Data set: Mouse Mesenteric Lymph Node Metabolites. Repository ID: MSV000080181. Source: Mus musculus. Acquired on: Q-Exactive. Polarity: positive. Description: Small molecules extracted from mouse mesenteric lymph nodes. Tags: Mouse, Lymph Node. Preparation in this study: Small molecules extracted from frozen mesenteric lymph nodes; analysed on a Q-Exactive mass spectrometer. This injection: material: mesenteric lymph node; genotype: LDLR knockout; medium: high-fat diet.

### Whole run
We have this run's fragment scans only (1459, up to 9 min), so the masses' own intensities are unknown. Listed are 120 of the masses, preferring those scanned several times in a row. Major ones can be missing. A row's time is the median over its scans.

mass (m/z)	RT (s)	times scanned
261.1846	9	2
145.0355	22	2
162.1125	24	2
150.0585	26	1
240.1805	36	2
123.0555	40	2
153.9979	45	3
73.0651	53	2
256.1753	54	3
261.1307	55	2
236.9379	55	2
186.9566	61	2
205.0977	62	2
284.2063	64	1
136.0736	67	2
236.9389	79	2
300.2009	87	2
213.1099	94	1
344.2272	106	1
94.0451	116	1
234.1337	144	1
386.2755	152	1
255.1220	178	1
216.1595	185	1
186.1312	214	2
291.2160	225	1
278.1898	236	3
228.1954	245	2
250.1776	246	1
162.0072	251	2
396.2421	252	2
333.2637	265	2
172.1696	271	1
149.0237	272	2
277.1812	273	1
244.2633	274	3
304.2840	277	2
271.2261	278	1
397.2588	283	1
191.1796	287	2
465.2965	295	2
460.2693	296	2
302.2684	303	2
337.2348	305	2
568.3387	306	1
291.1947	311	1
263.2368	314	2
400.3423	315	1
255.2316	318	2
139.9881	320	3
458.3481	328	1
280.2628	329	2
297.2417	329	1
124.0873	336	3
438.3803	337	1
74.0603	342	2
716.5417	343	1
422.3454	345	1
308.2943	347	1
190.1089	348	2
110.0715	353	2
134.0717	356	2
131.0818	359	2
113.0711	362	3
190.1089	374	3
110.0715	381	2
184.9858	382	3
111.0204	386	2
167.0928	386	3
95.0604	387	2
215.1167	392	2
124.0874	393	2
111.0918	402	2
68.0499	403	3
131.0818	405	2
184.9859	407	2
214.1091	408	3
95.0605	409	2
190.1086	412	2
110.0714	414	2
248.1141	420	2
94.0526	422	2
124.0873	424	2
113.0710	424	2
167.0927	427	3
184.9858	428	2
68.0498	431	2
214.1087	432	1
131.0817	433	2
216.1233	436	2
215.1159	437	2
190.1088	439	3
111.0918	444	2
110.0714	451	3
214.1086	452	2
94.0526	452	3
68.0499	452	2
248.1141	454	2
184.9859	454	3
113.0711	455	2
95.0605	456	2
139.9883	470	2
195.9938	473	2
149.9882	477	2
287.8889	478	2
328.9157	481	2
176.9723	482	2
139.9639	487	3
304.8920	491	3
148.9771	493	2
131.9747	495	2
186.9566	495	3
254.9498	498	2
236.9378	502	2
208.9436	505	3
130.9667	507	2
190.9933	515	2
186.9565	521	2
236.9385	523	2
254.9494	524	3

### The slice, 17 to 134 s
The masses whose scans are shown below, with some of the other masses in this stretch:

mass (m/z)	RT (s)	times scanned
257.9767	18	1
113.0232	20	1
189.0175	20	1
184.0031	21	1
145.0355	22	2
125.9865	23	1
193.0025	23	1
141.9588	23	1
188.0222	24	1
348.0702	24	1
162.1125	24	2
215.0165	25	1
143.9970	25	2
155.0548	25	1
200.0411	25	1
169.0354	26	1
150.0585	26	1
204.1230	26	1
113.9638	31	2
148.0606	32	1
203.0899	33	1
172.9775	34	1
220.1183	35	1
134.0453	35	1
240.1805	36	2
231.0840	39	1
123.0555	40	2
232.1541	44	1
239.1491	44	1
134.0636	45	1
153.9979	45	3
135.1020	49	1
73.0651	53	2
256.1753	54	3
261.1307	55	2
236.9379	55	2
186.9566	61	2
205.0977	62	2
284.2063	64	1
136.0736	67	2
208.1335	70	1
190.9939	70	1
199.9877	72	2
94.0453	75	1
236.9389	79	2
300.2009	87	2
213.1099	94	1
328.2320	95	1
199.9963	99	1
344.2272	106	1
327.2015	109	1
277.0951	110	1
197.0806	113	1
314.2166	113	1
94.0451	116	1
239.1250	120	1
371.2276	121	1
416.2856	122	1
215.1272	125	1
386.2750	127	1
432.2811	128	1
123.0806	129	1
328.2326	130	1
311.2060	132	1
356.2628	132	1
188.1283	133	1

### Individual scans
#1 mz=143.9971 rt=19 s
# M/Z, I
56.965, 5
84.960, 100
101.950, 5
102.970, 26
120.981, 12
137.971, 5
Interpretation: Likely calcium adduct ion: CaC4H5N2Na+.

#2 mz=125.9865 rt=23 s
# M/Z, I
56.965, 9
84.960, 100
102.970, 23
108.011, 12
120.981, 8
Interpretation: Likely calcium adduct ion: CaC3H4NO2+.

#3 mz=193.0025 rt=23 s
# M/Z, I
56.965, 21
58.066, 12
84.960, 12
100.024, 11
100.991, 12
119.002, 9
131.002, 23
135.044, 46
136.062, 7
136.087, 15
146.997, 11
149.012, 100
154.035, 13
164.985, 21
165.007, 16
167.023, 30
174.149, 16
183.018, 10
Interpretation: Neutral losses: CO to 165.007, CO2 to 149.012, CH2O2 to 146.997. No confident formula. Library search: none.

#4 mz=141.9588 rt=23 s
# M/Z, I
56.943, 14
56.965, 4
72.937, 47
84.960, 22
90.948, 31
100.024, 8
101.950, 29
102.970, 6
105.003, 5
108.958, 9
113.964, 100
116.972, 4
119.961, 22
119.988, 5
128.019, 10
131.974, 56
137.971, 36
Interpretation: Reads as inorganic or metal-containing ion. This scan alone may not settle the call.

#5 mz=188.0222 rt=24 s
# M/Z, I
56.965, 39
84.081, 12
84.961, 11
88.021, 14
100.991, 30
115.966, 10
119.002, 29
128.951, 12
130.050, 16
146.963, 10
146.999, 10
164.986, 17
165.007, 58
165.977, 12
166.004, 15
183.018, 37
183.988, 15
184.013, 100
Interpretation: No confident formula. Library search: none.

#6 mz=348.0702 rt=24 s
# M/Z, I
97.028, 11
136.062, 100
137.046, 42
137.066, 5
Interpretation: [M+H]+ of C10H14N5O7P, probably adenosine 5'-monophosphate, Nc1ncnc2c1ncn2C1OC(COP(=O)(O)O)C(O)C1O. Class: Purine nucleotides.
Possible structures for C10H14N5O7P [M+H]+ (probability):
- adenosine 5'-monophosphate, Nc1ncnc2c1ncn2C1OC(COP(=O)(O)O)C(O)C1O (81%)
- 3'-AMP, Nc1ncnc2c1ncn2C1OC(CO)C(OP(=O)(O)O)C1O (3%)
- none of these (16%)

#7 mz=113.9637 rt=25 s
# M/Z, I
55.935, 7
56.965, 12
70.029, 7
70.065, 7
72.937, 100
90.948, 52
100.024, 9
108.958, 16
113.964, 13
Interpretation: Likely iron adduct ion: FeC2H4NO+.

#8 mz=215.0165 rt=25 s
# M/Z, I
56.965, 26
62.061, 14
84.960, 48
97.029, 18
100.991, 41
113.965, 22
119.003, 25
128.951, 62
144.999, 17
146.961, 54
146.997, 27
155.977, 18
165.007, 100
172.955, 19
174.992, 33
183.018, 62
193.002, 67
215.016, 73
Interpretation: Tentative composition C6H8NaO7+. The call may need more than this one scan. Some main peaks are unassigned, so the spectrum may be mixed.

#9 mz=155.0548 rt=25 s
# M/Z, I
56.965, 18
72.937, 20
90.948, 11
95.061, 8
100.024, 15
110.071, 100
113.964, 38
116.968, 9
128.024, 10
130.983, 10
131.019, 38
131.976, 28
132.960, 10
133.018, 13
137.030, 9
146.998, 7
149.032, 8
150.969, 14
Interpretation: No confident formula. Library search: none.

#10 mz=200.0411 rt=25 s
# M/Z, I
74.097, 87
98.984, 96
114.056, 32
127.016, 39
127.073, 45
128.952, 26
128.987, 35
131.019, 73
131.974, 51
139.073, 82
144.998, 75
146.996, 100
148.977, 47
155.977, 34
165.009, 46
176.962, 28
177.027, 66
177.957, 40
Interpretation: No confident formula. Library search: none.

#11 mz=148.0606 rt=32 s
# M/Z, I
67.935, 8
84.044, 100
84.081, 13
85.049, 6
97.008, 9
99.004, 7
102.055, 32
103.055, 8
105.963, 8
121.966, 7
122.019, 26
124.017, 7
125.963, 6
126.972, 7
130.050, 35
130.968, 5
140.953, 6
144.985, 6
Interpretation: Neutral losses: H2O to 130.050, CH2O2 to 102.055, CH2O2 + H2O to 84.044. [M+H]+ of C5H9NO4: glutamic acid, NC(CCC(=O)O)C(=O)O. This scan alone may not settle the call.
Possible structures for C5H9NO4 [M+H]+ (probability):
- glutamic acid, NC(CCC(=O)O)C(=O)O (92%)
- none of these (8%)

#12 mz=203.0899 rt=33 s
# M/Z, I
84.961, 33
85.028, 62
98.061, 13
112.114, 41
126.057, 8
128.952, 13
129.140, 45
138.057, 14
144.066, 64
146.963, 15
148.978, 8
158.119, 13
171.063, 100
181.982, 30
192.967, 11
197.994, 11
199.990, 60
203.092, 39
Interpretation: Low-mass fragments fit 144.066 C6H10NO3+, 98.061 C5H8NO+, 85.028 C4H5O2+. No confident formula. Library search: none.

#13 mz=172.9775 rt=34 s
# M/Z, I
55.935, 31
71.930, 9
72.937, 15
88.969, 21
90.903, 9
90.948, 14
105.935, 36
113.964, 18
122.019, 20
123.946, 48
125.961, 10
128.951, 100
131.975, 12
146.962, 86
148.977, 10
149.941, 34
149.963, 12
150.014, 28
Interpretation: Reads as inorganic or metal-containing ion.

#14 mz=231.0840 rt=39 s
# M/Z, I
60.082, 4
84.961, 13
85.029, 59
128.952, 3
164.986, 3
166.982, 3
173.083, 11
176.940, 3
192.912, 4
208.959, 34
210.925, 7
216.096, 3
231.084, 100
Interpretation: No confident formula. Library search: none.

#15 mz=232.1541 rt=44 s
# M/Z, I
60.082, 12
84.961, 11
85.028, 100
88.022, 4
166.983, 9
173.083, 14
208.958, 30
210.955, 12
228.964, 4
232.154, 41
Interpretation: Ion formula C11H22NO4+; adduct and structure open. This scan alone may not settle the call.

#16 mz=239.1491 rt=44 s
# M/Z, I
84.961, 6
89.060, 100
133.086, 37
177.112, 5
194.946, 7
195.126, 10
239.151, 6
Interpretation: [M+H]+ of C10H22O6, probably pentaethylene glycol, OCCOCCOCCOCCOCCO.
Possible structures for C10H22O6 [M+H]+ (probability):
- pentaethylene glycol, OCCOCCOCCOCCOCCO (89%)
- none of these (11%)

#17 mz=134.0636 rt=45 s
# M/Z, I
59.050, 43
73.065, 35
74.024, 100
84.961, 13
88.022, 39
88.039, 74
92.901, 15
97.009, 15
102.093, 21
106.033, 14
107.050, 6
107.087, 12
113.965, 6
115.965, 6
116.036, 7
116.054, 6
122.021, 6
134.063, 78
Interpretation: Neutral losses: C2H4 to 106.033, C2H6O to 88.022. Tentative composition C5H12NOS+. The call may need more than this one scan.

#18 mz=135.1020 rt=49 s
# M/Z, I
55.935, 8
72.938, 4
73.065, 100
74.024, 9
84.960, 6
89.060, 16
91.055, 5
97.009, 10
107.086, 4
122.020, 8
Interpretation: Neutral losses: C2H6O to 89.060. [M+H]+ of C6H14O3, probably 2-(2-Ethoxyethoxy)ethanol, CCOCCOCCO. Class: Organooxygen compounds.
Possible structures for C6H14O3 [M+H]+ (probability):
- 2-(2-Ethoxyethoxy)ethanol, CCOCCOCCO (78%)
- none of these (22%)

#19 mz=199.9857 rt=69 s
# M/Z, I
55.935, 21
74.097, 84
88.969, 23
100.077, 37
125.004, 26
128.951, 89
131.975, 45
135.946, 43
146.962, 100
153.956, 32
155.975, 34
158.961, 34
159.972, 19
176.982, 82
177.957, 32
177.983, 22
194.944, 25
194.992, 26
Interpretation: No confident formula. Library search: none.

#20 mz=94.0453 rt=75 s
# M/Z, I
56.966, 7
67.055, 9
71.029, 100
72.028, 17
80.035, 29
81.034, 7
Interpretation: No confident formula. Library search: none.

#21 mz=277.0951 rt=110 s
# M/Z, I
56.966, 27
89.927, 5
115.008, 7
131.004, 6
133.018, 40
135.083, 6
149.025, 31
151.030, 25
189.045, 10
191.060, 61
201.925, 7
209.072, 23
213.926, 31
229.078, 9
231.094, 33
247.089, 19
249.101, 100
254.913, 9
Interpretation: Likely calcium adduct ion: CaC10H21O6+.

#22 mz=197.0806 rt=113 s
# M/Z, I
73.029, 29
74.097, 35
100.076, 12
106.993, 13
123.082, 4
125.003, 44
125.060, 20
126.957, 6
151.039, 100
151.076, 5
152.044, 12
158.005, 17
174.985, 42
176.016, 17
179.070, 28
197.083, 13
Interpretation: Neutral losses: H2O to 179.070, C2H6O to 151.039. Ion C10H13O4+, likely [M+H]+ of C10H12O4; structure open. Some main peaks are unassigned, so the spectrum may be mixed.

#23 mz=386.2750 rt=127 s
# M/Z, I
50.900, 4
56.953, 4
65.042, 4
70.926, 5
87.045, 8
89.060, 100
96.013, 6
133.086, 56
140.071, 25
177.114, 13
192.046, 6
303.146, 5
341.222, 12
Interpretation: Tentative composition C17H40NO8+.

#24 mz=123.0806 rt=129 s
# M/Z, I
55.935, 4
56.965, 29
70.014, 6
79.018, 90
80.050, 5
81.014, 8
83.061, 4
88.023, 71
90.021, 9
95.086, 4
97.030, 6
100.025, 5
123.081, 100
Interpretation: Ion C8H11O+, likely [M+H]+ of C8H10O; structure open.

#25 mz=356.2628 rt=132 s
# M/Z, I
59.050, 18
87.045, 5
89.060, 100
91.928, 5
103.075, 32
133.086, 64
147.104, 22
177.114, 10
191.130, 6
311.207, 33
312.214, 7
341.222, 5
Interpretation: Neutral losses: C2H7N to 311.207. Tentative composition C16H38NO7+. Class: Organooxygen compounds.

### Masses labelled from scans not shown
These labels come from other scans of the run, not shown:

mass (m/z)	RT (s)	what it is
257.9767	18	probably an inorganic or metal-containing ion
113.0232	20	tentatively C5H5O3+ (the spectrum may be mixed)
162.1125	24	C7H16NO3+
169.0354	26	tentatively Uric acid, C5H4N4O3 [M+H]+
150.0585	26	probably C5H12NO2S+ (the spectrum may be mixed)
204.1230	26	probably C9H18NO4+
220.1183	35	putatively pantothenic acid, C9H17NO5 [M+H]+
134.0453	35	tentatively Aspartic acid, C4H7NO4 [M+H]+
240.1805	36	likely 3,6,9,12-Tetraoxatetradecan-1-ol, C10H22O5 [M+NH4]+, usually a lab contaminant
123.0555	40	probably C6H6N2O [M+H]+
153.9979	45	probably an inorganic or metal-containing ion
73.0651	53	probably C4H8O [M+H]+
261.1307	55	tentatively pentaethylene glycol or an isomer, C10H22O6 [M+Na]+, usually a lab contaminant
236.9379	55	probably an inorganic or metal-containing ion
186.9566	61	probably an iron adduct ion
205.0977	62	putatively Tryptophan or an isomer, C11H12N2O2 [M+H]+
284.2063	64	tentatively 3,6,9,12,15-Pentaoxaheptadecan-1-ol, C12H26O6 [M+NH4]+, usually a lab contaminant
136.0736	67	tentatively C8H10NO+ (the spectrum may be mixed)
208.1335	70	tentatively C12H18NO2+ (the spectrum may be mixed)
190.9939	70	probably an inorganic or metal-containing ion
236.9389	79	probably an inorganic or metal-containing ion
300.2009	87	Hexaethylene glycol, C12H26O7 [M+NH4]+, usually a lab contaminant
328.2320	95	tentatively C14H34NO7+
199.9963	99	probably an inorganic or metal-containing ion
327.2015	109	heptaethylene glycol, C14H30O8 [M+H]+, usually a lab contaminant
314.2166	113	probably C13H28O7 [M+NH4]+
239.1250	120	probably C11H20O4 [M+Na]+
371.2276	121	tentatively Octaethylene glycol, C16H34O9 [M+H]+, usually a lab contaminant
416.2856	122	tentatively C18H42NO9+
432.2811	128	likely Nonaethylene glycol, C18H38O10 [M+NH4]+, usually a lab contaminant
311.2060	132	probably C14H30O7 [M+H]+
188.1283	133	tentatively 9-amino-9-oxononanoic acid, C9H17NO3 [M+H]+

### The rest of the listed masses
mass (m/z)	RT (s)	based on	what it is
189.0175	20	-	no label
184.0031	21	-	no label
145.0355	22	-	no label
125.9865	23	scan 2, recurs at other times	probably a calcium adduct ion (perhaps background, or a peak's tail)
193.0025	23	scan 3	no label
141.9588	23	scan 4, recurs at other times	probably an inorganic or metal-containing ion (perhaps background, or a peak's tail)
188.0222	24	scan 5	no label
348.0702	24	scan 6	likely adenosine 5'-monophosphate, C10H14N5O7P [M+H]+
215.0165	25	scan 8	tentatively C6H8NaO7+ (the spectrum may be mixed)
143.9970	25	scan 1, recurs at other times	probably a calcium adduct ion (perhaps background, or a peak's tail)
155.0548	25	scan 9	no label
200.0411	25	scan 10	no label
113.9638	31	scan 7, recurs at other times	probably an iron adduct ion (perhaps background, or a peak's tail)
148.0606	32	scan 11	likely glutamic acid, C5H9NO4 [M+H]+
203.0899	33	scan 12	no label
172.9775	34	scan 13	probably an inorganic or metal-containing ion
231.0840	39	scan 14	no label
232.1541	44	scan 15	probably C11H22NO4+
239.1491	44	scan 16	likely pentaethylene glycol, C10H22O6 [M+H]+, usually a lab contaminant
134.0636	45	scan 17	tentatively C5H12NOS+
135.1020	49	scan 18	likely 2-(2-Ethoxyethoxy)ethanol, C6H14O3 [M+H]+, usually a lab contaminant
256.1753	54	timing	probably [M+NH4]+ of the molecule that gives 261.1307 (tentatively pentaethylene glycol or an isomer), usually a lab contaminant
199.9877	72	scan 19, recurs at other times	no label (perhaps background, or a peak's tail)
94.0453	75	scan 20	no label
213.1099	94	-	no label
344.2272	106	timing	probably [M+NH4]+ of the molecule that gives 327.2015 (heptaethylene glycol), usually a lab contaminant
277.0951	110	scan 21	probably a calcium adduct ion
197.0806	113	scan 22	probably C10H12O4 [M+H]+ (the spectrum may be mixed)
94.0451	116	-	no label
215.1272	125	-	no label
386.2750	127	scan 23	tentatively C17H40NO8+
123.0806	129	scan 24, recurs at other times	probably C8H10O [M+H]+ (perhaps background, or a peak's tail)
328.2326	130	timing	probably [M+NH4]+ of the molecule that gives 311.2060 (C14H30O7)
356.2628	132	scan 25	tentatively C16H38NO7+

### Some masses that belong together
- At 55 s, 2 masses probably come from one molecule, tentatively pentaethylene glycol or an isomer (C10H22O6), usually a lab contaminant: 261.1307 [M+Na]+ and 256.1753 [M+NH4]+.
- At 109 s, 2 masses probably come from one molecule, heptaethylene glycol (C14H30O8), usually a lab contaminant: 327.2015 [M+H]+ and 344.2272 [M+NH4]+.
- At 132 s, 2 masses probably come from one molecule, C14H30O7: 311.2060 [M+H]+ and 328.2326 [M+NH4]+.